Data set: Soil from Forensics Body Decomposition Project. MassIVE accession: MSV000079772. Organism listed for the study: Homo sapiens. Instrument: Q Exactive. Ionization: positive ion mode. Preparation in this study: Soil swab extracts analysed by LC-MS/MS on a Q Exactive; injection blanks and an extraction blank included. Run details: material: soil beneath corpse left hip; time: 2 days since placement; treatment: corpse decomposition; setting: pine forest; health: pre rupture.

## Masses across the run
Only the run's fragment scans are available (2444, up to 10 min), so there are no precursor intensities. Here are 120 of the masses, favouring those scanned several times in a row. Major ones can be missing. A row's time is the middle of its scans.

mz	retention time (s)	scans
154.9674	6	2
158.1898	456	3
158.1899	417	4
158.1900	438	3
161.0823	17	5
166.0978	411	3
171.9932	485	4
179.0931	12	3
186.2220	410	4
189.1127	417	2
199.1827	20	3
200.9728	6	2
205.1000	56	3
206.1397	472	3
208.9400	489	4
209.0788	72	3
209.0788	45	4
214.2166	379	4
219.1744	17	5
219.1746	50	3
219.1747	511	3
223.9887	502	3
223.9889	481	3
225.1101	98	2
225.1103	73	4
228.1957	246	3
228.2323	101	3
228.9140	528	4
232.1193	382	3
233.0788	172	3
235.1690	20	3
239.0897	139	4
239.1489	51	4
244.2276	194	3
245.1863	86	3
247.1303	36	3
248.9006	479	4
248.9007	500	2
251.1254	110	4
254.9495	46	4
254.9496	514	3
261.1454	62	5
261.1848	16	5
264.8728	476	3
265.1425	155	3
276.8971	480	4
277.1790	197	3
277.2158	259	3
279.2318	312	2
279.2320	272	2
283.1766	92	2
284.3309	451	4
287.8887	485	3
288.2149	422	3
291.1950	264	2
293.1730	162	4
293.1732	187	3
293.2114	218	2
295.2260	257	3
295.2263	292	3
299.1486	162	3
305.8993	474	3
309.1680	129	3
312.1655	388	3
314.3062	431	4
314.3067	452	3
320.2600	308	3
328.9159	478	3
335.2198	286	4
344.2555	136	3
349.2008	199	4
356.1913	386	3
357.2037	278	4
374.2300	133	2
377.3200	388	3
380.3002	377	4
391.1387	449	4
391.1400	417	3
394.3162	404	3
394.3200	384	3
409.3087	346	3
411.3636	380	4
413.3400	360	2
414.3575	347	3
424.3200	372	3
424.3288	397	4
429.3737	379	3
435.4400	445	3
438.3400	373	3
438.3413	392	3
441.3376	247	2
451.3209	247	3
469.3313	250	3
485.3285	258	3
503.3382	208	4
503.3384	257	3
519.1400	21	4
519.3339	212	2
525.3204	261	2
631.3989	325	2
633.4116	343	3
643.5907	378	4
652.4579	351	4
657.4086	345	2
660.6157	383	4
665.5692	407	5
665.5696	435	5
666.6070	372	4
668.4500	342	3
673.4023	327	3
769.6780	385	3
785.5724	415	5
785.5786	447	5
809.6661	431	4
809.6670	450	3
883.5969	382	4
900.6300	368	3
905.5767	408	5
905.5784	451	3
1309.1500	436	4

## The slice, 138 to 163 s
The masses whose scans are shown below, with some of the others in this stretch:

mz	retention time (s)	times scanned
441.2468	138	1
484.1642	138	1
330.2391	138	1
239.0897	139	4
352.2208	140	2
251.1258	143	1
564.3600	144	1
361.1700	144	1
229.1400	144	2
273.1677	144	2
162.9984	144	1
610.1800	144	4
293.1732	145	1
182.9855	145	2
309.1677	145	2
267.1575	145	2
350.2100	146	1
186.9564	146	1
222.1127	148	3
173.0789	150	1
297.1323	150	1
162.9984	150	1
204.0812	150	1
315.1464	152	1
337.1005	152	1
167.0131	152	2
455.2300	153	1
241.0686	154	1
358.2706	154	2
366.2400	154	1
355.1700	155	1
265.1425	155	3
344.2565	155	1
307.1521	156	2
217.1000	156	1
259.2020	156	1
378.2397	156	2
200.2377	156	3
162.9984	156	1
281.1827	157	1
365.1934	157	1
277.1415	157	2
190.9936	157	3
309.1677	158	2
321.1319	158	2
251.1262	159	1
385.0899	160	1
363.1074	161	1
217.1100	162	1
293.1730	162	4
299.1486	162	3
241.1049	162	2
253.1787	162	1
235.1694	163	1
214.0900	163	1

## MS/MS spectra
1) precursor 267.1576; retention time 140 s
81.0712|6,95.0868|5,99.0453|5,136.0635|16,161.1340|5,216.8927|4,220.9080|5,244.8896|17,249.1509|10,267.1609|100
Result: Low-mass fragments fit 95.0868 C7H11+. No confident formula. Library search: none.

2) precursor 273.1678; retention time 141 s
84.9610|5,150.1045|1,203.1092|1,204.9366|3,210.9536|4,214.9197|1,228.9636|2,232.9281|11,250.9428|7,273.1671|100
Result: Likely inorganic or metal-containing ion.

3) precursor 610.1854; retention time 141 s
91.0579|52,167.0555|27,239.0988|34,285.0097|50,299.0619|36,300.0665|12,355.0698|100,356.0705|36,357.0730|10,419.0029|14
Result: Likely siloxane background ion.

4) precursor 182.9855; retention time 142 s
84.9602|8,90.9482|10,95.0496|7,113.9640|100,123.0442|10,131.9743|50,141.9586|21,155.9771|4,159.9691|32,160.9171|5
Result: Likely inorganic or metal-containing ion.

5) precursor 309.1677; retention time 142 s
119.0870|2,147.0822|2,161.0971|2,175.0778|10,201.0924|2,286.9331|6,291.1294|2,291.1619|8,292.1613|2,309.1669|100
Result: Ion formula probably C15H26NaO5+. This scan alone may not settle the call.

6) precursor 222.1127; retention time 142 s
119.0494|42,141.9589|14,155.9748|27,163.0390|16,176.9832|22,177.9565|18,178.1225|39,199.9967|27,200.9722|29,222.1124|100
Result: Composition C12H16NO3+; not identified further.

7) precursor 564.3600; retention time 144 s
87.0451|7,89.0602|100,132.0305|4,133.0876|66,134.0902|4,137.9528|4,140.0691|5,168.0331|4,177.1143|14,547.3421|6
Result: Low-mass fragments fit 89.0602 C4H9O2+, 87.0451 C4H7O2+. Commonly read as 89.0602 (polyethylene glycol unit), though other structures fit. No confident formula. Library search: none.

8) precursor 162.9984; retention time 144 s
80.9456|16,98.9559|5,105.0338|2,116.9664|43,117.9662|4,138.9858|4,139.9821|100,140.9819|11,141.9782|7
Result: Likely inorganic or metal-containing ion.

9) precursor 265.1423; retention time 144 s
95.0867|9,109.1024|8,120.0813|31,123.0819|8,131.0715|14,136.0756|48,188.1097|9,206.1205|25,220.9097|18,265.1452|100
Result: Low-mass fragments fit 131.0715 C6H11O3+, 120.0813 C8H10N+, 109.1024 C8H13+, 95.0867 C7H11+. Commonly read as 120.0813 (phenylalanine immonium), though other structures fit. No confident formula. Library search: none.

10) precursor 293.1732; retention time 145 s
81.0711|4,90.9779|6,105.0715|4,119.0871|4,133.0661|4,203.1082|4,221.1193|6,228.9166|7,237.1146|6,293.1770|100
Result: Ion formula probably C17H25O4+. The call may need more than this one scan.

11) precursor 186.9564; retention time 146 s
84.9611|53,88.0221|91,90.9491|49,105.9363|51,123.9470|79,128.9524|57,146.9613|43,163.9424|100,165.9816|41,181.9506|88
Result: Likely inorganic or metal-containing ion.

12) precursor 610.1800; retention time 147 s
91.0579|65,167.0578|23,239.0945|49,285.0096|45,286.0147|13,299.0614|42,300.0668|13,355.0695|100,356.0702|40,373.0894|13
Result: Likely siloxane background ion.

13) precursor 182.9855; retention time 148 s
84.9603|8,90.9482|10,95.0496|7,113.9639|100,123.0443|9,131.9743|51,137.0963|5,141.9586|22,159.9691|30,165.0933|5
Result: Likely inorganic or metal-containing ion.

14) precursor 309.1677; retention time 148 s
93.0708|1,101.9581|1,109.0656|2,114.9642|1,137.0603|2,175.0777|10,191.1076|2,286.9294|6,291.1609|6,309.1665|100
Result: Ion formula probably C15H26NaO5+. This scan alone may not settle the call.

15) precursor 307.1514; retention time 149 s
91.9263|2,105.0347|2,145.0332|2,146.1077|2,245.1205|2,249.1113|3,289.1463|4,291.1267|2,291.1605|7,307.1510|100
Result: Ion formula probably C15H24NaO5+.

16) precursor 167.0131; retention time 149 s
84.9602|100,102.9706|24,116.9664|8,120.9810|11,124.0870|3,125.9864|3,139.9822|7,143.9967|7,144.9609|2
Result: Likely inorganic or metal-containing ion.

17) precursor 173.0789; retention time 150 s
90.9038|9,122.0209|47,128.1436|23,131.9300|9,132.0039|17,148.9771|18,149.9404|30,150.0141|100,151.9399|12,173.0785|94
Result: Ion formula probably C6H14NaO4+. The call may need more than this one scan. Much of the strong signal is not assigned to this ion.

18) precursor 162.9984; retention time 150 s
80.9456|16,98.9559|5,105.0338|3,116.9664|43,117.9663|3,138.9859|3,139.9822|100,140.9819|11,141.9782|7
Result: Likely inorganic or metal-containing ion.

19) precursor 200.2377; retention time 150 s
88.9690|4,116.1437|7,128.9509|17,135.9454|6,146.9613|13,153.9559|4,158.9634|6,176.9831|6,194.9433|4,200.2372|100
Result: Likely inorganic or metal-containing ion.

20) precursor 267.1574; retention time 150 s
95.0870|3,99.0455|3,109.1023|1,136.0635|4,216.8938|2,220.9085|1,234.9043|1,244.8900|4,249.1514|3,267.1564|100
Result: Low-mass fragments fit 109.1023 C8H13+. No confident formula. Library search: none.

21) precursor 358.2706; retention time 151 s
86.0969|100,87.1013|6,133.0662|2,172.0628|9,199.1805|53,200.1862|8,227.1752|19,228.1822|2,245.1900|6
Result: C18H36N3O4+; most likely C18H35N3O4 as [M+H]+. No structure assigned.
Fragment ions:
- 86.0969 C5H12N+
- 199.1805 C11H23N2O+
- 227.1752 C12H23N2O2+
- 245.1900 C17H25O+
Structure candidates for C18H35N3O4 [M+H]+, most likely first:
- Leu-leu-leu, CC(C)CC(N)C(=O)NC(CC(C)C)C(=O)NC(CC(C)C)C(=O)O, p=15%
- Ile-Ile-Ile, CCC(C)C(N)C(=O)NC(C(=O)NC(C(=O)O)C(C)CC)C(C)CC, p=4%
- not listed, p=81%

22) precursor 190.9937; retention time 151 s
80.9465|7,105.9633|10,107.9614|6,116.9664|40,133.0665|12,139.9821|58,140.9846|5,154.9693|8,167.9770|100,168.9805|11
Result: Likely inorganic or metal-containing ion.

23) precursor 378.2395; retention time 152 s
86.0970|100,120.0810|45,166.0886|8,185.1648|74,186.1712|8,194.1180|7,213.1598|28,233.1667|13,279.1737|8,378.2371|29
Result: Tentatively Ile-Val-Phe, CCC(C)C(N)C(=O)NC(C(=O)NC(Cc1ccccc1)C(=O)O)C(C)C or a related isomer (C20H31N3O4, [M+H]+).
Fragment ions:
- 86.0970 C5H12N+
- 120.0810 C8H10N+
- 185.1648 C10H21N2O+
- 194.1180 C11H16NO2+
- 213.1598 C11H21N2O2+
- 233.1667 C14H21N2O+
- 378.2371 C20H32N3O4+ precursor
Structure candidates for C20H31N3O4 [M+H]+, most likely first:
- Ile-Val-Phe, CCC(C)C(N)C(=O)NC(C(=O)NC(Cc1ccccc1)C(=O)O)C(C)C, p=13%
- Leu-Val-Phe, CC(C)CC(N)C(=O)NC(C(=O)NC(Cc1ccccc1)C(=O)O)C(C)C, p=10%
- Val-Leu-Phe, CC(C)CC(NC(=O)C(N)C(C)C)C(=O)NC(Cc1ccccc1)C(=O)O, p=7%
- Val-Ile-Phe, CCC(C)C(NC(=O)C(N)C(C)C)C(=O)NC(Cc1ccccc1)C(=O)O, p=6%
- not listed, p=64%

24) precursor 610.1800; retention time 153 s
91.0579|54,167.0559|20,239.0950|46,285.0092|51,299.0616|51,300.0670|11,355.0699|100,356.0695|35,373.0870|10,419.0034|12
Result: Likely siloxane background ion.

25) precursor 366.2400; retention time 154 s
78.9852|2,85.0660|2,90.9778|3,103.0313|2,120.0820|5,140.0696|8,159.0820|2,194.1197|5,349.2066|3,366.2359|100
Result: Low-mass fragments fit 120.0820 C8H10N+, 85.0660 C5H9O+. Commonly read as 120.0820 (phenylalanine immonium), though other structures fit. No confident formula. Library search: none.

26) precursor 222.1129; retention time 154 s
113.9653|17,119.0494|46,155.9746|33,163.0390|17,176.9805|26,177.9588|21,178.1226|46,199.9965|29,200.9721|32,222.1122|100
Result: Composition C12H16NO3+; not identified further.

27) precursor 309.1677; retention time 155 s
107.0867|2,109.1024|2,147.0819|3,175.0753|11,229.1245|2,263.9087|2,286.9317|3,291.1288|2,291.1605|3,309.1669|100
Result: Low-mass fragments fit 109.1024 C8H13+, 107.0867 C8H11+. No confident formula. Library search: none.

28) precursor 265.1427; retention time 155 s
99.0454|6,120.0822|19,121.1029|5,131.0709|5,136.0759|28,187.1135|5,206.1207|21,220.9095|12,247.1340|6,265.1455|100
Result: Low-mass fragments fit 131.0709 C6H11O3+. No confident formula. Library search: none.

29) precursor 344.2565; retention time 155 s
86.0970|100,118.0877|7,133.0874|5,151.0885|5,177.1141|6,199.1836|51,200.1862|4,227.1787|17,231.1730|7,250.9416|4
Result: Ion formula probably C17H34N3O4+. The call may need more than this one scan.
Fragment ions:
- 86.0970 C5H12N+

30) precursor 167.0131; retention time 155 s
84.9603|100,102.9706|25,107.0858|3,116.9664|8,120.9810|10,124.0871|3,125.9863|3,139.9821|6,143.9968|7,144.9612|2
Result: Likely inorganic or metal-containing ion.

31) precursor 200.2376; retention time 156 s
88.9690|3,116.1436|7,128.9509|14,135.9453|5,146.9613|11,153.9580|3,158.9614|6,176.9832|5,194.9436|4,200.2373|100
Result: Likely inorganic or metal-containing ion.

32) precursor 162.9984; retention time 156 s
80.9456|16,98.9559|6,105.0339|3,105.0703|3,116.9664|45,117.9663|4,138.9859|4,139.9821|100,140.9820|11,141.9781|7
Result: Likely inorganic or metal-containing ion.

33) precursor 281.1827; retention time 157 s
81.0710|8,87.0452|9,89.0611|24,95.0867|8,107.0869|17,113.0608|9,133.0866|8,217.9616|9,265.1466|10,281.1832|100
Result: Low-mass fragments fit 133.0866 C6H13O3+, 113.0608 C6H9O2+, 81.0710 C6H9+. Commonly read as 133.0866 (polyethylene glycol unit), though other structures fit. No confident formula. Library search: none.

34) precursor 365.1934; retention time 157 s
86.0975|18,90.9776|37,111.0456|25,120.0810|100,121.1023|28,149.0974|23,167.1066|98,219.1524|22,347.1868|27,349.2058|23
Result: Low-mass fragments fit 149.0974 C10H13O+, 120.0810 C8H10N+, 86.0975 C5H12N+. Commonly read as 120.0810 (phenylalanine immonium), 86.0975 (leucine or isoleucine immonium), though other structures fit. No confident formula. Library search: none.

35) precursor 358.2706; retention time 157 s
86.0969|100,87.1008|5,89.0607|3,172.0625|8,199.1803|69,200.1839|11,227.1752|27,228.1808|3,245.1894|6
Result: C18H36N3O4+; most likely C18H35N3O4 as [M+H]+. No structure assigned.
Fragment ions:
- 86.0969 C5H12N+
- 199.1803 C11H23N2O+
- 227.1752 C12H23N2O2+
- 245.1894 C17H25O+
Structure candidates for C18H35N3O4 [M+H]+, most likely first:
- Leu-leu-leu, CC(C)CC(N)C(=O)NC(CC(C)C)C(=O)NC(CC(C)C)C(=O)O, p=15%
- Ile-Ile-Ile, CCC(C)C(N)C(=O)NC(C(=O)NC(C(=O)O)C(C)CC)C(C)CC, p=4%
- not listed, p=81%

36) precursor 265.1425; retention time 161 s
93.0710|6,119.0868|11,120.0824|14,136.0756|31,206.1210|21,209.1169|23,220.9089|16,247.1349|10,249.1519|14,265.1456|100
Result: Low-mass fragments fit 93.0710 C7H9+. No confident formula. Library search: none.

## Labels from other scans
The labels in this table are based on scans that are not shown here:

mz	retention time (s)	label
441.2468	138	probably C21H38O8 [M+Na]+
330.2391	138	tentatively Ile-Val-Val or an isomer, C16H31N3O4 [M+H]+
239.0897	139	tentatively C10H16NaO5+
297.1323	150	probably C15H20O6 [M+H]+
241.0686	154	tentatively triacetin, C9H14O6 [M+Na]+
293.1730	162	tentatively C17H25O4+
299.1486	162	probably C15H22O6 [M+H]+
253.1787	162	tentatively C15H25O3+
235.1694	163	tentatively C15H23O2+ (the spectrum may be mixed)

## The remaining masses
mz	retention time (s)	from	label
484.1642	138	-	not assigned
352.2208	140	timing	probably [M+Na]+ of the molecule that gives 330.2391 (tentatively Ile-Val-Val or an isomer)
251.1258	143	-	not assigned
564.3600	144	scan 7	not assigned
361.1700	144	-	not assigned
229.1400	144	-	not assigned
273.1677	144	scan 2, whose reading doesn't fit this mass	not assigned
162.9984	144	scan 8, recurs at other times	probably an inorganic or metal-containing ion (perhaps background, or a peak's tail)
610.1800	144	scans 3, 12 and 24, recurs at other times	probably a siloxane background ion (perhaps background, or a peak's tail)
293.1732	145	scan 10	tentatively C17H25O4+
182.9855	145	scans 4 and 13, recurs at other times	probably an inorganic or metal-containing ion (perhaps background, or a peak's tail)
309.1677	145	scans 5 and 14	tentatively C15H26NaO5+
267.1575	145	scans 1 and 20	not assigned
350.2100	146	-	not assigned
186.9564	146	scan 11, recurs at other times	probably an inorganic or metal-containing ion (perhaps background, or a peak's tail)
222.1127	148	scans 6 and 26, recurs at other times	probably C12H16NO3+ (perhaps background, or a peak's tail)
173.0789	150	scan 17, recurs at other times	tentatively C6H14NaO4+ (the spectrum may be mixed) (perhaps background, or a peak's tail)
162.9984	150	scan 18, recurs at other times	probably an inorganic or metal-containing ion (perhaps background, or a peak's tail)
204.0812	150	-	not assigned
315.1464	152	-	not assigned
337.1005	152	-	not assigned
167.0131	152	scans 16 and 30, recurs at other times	probably an inorganic or metal-containing ion (perhaps background, or a peak's tail)
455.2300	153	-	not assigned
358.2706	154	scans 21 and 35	probably C18H35N3O4 [M+H]+
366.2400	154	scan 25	not assigned
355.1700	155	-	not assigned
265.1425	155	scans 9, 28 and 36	not assigned
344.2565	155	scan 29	tentatively C17H34N3O4+
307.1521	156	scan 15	tentatively C15H24NaO5+
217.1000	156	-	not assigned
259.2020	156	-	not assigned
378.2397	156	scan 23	tentatively Ile-Val-Phe or an isomer, C20H31N3O4 [M+H]+
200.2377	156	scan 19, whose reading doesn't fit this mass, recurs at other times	not assigned (perhaps background, or a peak's tail)
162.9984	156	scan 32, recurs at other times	probably an inorganic or metal-containing ion (perhaps background, or a peak's tail)
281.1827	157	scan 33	not assigned
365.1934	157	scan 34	not assigned
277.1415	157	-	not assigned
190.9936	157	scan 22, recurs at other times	probably an inorganic or metal-containing ion (perhaps background, or a peak's tail)
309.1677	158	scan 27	not assigned
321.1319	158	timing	probably [M+Na]+ of the molecule that gives 299.1486 (C15H22O6)
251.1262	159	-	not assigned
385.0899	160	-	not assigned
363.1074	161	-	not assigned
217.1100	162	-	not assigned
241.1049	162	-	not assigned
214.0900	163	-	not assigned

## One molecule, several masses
- At 138 s, 2 masses probably come from one molecule, tentatively Ile-Val-Val or an isomer (C16H31N3O4): 330.2391 [M+H]+ and 352.2208 [M+Na]+.
- At 162 s, 2 masses probably come from one molecule, C15H22O6: 299.1486 [M+H]+ and 321.1319 [M+Na]+.